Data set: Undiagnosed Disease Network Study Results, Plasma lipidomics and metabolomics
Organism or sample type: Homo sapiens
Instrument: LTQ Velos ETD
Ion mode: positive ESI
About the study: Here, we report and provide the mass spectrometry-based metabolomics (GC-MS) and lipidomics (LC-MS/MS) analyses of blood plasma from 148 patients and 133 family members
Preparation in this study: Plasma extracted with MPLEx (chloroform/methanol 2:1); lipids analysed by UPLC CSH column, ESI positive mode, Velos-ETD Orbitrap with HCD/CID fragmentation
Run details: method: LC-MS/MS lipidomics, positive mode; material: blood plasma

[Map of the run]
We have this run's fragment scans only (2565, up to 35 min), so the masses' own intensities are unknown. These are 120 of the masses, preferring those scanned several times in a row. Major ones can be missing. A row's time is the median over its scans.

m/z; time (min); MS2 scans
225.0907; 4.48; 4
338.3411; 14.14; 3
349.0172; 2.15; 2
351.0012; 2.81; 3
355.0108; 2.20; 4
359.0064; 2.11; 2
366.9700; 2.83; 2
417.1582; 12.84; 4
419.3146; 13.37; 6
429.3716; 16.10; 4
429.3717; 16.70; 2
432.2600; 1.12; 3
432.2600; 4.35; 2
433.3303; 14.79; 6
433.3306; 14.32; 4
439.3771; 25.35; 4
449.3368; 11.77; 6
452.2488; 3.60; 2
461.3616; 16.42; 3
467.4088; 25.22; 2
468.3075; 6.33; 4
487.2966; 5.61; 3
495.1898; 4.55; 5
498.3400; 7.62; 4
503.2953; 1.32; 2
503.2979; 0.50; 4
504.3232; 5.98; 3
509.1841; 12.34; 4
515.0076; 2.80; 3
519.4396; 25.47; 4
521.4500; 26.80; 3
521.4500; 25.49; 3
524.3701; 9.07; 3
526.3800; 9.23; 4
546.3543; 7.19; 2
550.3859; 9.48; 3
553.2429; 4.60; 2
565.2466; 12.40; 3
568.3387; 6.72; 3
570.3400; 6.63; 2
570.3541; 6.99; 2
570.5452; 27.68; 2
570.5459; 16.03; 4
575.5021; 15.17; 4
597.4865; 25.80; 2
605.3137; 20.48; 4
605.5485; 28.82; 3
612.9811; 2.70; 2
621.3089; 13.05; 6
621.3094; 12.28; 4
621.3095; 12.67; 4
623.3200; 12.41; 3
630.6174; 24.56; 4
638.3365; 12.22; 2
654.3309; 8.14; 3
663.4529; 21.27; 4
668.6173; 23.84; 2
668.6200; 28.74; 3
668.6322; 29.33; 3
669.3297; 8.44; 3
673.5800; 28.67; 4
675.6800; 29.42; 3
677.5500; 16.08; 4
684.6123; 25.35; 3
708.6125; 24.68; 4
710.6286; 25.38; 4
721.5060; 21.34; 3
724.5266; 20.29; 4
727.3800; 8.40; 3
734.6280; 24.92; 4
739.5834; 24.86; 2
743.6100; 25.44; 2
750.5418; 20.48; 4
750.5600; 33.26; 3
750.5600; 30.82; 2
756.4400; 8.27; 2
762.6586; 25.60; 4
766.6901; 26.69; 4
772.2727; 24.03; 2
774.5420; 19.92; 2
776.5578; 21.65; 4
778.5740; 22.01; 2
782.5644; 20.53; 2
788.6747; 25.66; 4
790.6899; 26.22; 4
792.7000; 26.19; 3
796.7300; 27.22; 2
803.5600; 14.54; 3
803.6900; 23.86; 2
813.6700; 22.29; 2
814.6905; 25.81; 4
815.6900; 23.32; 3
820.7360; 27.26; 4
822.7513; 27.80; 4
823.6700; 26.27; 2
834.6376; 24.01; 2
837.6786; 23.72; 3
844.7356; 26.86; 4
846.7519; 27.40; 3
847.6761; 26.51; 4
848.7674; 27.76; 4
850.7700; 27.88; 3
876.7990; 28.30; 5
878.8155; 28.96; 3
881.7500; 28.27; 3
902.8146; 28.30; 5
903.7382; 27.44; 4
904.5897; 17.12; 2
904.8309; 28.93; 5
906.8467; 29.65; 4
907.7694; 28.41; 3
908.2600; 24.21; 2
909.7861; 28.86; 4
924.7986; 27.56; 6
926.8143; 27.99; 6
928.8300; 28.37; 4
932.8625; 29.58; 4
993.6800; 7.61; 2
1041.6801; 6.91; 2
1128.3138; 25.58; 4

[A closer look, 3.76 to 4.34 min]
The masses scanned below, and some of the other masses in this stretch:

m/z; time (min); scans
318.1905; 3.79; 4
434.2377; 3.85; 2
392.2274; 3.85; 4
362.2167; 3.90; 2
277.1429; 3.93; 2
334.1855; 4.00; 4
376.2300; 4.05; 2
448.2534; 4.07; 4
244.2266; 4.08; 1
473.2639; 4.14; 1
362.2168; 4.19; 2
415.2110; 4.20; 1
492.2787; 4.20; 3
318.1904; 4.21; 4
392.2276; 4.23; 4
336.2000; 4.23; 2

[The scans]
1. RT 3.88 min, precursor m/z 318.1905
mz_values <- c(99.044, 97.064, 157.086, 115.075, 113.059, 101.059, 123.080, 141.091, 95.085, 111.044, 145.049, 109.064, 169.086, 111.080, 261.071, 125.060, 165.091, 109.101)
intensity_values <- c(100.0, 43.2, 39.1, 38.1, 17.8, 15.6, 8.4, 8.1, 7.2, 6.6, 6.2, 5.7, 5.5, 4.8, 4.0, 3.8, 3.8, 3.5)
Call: C15H28NO6+; most likely C15H24O6 as [M+NH4]+. No structure assigned.
Ranked candidates for C15H24O6 [M+NH4]+:
  CC=COC1C(C2COC(C)(C)O2)OC2OC(C)(C)OC21 (0.11)
  other (0.89)

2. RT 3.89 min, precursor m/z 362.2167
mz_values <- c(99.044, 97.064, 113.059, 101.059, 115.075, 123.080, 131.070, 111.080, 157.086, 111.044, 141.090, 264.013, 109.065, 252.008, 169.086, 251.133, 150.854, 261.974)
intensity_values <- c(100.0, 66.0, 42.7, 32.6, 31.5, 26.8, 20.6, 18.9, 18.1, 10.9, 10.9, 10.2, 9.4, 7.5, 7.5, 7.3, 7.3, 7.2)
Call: C17H32NO7+; most likely C17H28O7 as [M+NH4]+. No structure assigned.

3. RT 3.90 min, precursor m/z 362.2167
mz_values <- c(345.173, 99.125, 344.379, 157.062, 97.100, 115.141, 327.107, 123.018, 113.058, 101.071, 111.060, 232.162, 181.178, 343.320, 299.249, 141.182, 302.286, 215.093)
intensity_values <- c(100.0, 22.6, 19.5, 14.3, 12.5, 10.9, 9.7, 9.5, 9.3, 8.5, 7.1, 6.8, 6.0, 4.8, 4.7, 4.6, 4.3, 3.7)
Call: Composition C17H32NO7+; not identified further. A better scan would help confirm this. Some main peaks are unassigned, so the spectrum may be mixed.

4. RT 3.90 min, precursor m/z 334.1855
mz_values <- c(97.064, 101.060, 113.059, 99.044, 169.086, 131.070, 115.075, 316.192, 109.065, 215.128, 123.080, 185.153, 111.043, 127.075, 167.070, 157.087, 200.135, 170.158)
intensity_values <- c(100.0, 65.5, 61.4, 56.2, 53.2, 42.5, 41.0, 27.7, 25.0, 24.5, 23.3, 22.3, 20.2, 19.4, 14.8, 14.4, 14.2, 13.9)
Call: C15H28NO7+; most likely C15H24O7 as [M+NH4]+. No structure assigned. A better scan would help confirm this.

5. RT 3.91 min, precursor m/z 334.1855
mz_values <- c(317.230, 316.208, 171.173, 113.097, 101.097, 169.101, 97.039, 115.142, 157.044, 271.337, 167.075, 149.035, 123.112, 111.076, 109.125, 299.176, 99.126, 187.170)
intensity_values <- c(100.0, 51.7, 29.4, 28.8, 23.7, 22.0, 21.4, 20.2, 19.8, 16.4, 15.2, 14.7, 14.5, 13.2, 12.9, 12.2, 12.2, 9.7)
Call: Composition C15H28NO7+; not identified further. A better scan would help confirm this. Some main peaks are unassigned, so the spectrum may be mixed.

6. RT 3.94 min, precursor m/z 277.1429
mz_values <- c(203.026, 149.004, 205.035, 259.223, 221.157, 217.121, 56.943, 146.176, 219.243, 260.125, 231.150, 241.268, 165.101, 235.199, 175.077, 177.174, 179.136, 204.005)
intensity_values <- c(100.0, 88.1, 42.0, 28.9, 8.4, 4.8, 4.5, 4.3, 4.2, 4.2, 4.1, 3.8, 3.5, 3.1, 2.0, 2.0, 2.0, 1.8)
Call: Composition C16H21O4+; not identified further. A better scan would help confirm this. Some main peaks are unassigned, so the spectrum may be mixed.

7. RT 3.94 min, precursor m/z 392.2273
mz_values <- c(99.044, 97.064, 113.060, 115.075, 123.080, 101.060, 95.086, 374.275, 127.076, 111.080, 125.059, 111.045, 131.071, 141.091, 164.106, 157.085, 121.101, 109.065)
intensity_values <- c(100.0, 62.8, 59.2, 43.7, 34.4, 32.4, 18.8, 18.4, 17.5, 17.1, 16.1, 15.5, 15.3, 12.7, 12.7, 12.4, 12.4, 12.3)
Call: Best ion formula, uncertain: C18H34NO8+.

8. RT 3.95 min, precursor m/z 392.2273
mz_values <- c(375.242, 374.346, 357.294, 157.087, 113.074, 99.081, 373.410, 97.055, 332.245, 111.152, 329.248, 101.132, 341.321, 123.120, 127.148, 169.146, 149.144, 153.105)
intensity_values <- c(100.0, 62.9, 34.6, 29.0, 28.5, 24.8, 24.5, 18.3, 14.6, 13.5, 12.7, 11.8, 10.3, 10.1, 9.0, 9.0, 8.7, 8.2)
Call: Best ion formula, uncertain: C18H34NO8+. A better scan would help confirm this.

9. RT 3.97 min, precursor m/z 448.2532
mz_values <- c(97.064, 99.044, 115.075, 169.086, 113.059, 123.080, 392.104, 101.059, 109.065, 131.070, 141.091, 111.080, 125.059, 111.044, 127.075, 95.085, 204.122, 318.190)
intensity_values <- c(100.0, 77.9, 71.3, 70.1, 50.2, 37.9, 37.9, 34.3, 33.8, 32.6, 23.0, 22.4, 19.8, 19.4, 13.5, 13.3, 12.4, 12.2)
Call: Best ion formula, uncertain: C21H38NO9+.

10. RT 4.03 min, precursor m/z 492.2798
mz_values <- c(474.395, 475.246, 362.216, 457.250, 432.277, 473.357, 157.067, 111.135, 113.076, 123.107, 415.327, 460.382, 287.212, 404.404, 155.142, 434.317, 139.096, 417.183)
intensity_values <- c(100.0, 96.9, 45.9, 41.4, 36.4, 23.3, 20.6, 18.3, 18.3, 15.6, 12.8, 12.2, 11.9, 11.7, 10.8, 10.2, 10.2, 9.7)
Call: Composition C23H42NO10+; not identified further. A better scan would help confirm this.

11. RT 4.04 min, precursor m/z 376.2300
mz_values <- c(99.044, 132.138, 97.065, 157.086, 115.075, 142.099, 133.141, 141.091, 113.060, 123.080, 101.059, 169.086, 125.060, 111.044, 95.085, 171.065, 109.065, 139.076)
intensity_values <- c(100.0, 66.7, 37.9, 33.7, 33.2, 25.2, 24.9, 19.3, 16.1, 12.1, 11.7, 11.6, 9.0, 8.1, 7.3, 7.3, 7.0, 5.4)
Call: By mass alone: 157.086 C8H13O3+, 132.138 C7H18NO+, 115.075 C6H11O2+, 99.044 C5H7O2+, 97.065 C6H9O+. Candidate ion formulas, none certain: C16H35NNaO7+ 0.80. Top candidate: [M+Na]+ of C16H35NO7. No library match.

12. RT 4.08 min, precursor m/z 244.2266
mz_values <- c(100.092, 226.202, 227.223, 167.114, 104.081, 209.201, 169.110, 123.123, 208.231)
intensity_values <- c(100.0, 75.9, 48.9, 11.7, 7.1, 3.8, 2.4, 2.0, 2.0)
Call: Composition C14H30NO2+; not identified further. A better scan would help confirm this.

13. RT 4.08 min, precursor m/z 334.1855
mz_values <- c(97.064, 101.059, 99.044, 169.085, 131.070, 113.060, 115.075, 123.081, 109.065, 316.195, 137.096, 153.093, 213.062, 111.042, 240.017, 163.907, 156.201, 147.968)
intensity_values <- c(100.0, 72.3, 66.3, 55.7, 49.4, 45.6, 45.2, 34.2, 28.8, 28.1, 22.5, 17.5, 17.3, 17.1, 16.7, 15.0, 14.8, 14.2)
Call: C15H28NO7+; most likely C15H24O7 as [M+NH4]+. No structure assigned. A better scan would help confirm this.

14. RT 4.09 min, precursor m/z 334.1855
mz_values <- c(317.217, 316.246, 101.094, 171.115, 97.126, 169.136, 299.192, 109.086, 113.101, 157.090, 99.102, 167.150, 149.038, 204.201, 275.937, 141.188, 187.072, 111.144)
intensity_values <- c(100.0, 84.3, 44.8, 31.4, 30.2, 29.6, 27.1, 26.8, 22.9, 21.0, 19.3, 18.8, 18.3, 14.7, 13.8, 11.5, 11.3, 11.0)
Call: Composition C15H28NO7+; not identified further. A better scan would help confirm this. Some main peaks are unassigned, so the spectrum may be mixed.

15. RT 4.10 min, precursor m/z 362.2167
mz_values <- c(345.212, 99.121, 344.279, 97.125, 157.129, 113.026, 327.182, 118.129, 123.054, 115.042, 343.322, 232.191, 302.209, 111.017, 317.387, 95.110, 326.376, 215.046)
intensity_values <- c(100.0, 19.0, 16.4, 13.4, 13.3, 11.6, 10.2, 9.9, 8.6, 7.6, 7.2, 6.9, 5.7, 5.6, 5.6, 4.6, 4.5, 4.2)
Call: Composition C17H32NO7+; not identified further. A better scan would help confirm this.

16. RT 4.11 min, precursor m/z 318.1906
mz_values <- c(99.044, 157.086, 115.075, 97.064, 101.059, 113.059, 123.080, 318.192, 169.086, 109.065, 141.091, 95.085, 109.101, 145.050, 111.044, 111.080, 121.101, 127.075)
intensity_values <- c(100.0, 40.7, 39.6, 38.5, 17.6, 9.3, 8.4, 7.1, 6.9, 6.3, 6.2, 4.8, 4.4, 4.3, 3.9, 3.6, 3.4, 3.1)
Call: C15H28NO6+; most likely C15H24O6 as [M+NH4]+. No structure assigned.
Ranked candidates for C15H24O6 [M+NH4]+:
  CC=COC1C(C2COC(C)(C)O2)OC2OC(C)(C)OC21 (0.11)
  other (0.89)

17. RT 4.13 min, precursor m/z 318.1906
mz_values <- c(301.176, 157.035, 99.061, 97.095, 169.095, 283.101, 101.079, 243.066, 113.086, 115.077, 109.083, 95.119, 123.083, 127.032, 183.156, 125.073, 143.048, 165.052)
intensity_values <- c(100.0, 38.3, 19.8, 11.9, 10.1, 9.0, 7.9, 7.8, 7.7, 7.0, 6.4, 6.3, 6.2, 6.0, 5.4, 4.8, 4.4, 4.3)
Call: Composition C15H28NO6+; not identified further. A better scan would help confirm this. Some main peaks are unassigned, so the spectrum may be mixed.

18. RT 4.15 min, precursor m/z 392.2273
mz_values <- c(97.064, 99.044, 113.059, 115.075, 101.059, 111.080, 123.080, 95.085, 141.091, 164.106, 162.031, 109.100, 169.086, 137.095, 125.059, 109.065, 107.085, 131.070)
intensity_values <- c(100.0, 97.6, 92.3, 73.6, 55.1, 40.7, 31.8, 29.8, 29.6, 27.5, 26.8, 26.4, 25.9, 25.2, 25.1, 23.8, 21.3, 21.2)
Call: Best ion formula, uncertain: C18H34NO8+.

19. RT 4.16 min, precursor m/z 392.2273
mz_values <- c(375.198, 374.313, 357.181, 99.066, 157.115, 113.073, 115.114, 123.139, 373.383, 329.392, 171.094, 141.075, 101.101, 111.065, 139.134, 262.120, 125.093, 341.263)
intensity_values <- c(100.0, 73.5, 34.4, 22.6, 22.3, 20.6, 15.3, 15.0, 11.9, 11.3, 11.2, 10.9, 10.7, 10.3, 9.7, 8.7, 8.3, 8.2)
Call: Best ion formula, uncertain: C18H34NO8+. A better scan would help confirm this.

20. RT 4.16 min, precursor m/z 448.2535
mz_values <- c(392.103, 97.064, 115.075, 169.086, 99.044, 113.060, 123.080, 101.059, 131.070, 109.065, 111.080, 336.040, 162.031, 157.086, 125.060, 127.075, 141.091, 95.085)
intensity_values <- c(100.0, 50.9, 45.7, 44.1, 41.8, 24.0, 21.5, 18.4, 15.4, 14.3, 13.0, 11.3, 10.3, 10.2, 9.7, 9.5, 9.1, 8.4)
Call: By mass alone: 131.070 C6H11O3+, 123.080 C8H11O+, 115.075 C6H11O2+, 113.060 C6H9O2+, 99.044 C5H7O2+. Formula: undetermined. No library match.

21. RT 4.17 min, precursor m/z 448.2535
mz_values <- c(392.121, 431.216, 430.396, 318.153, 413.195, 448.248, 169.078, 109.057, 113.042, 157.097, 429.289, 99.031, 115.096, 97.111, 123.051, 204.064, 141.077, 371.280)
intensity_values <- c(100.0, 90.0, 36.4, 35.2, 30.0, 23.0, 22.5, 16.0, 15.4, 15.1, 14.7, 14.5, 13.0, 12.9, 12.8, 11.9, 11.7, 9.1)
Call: By mass alone: 157.097 C7H13N2O2+, 141.077 C5H9N4O+. Formula: undetermined. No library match.

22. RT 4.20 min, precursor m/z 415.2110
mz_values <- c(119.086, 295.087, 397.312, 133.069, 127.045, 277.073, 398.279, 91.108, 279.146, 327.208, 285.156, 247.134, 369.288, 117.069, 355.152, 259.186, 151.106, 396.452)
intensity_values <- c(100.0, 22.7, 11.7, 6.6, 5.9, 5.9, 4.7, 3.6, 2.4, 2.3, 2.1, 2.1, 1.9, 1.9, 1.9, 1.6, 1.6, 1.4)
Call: Best ion formula, uncertain: C24H31O6+.

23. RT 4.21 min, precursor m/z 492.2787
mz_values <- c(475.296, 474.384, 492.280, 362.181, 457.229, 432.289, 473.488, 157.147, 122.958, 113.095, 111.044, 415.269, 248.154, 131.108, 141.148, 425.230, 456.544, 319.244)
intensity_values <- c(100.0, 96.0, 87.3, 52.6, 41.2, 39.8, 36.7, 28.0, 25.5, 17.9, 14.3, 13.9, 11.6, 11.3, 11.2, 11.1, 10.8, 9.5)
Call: Composition C23H42NO10+; not identified further. A better scan would help confirm this.

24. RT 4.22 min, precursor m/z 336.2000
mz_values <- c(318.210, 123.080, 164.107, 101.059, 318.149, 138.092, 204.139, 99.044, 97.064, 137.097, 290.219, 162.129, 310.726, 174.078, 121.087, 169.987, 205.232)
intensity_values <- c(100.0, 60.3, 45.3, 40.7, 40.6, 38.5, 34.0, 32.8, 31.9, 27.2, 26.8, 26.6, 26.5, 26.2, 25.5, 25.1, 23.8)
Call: Best ion formula, uncertain: C15H30NO7+. This spectrum alone may not be enough to confirm it.

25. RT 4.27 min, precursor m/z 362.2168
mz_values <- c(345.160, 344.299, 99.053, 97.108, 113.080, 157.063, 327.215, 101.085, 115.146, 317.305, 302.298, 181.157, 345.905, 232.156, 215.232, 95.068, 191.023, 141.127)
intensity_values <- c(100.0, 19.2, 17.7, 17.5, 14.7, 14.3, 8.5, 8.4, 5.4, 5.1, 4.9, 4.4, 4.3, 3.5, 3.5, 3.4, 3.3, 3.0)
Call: Composition C17H32NO7+; not identified further. A better scan would help confirm this. Some main peaks are unassigned, so the spectrum may be mixed.

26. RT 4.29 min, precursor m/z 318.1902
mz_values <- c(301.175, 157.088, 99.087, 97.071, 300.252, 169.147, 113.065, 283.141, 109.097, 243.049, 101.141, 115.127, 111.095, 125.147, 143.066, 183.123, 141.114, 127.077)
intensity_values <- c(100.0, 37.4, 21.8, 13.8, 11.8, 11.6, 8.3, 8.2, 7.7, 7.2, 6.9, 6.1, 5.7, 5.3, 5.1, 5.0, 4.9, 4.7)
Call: Composition C15H28NO6+; not identified further. A better scan would help confirm this. Some main peaks are unassigned, so the spectrum may be mixed.

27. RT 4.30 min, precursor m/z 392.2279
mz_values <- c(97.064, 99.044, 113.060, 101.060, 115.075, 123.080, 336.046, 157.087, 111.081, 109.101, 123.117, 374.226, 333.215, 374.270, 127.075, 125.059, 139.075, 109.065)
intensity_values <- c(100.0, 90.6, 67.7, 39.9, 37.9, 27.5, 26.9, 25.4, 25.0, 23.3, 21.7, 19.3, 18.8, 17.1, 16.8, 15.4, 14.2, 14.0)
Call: Best ion formula, uncertain: C18H34NO8+.

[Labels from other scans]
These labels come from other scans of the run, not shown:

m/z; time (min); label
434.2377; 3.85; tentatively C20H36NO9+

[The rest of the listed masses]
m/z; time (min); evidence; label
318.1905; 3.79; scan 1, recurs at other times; probably C15H24O6 [M+NH4]+ (perhaps background, or a peak's tail)
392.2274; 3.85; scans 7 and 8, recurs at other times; tentatively C18H34NO8+ (perhaps background, or a peak's tail)
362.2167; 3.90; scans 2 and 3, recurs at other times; probably C17H28O7 [M+NH4]+ (perhaps background, or a peak's tail)
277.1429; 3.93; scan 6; probably C16H21O4+ (the spectrum may be mixed)
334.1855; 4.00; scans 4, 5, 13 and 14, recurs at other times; probably C15H24O7 [M+NH4]+ (perhaps background, or a peak's tail)
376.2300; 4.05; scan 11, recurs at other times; unknown (perhaps background, or a peak's tail)
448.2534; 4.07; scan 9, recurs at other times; tentatively C21H38NO9+ (perhaps background, or a peak's tail)
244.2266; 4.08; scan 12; probably C14H30NO2+
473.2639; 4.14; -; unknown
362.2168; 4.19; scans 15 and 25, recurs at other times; probably C17H32NO7+ (perhaps background, or a peak's tail)
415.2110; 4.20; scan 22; tentatively C24H31O6+
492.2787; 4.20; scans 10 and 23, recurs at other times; probably C23H42NO10+ (perhaps background, or a peak's tail)
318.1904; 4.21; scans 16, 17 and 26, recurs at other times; probably C15H24O6 [M+NH4]+ (perhaps background, or a peak's tail)
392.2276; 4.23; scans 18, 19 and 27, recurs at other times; tentatively C18H34NO8+ (perhaps background, or a peak's tail)
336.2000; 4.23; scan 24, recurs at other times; tentatively C15H30NO7+ (perhaps background, or a peak's tail)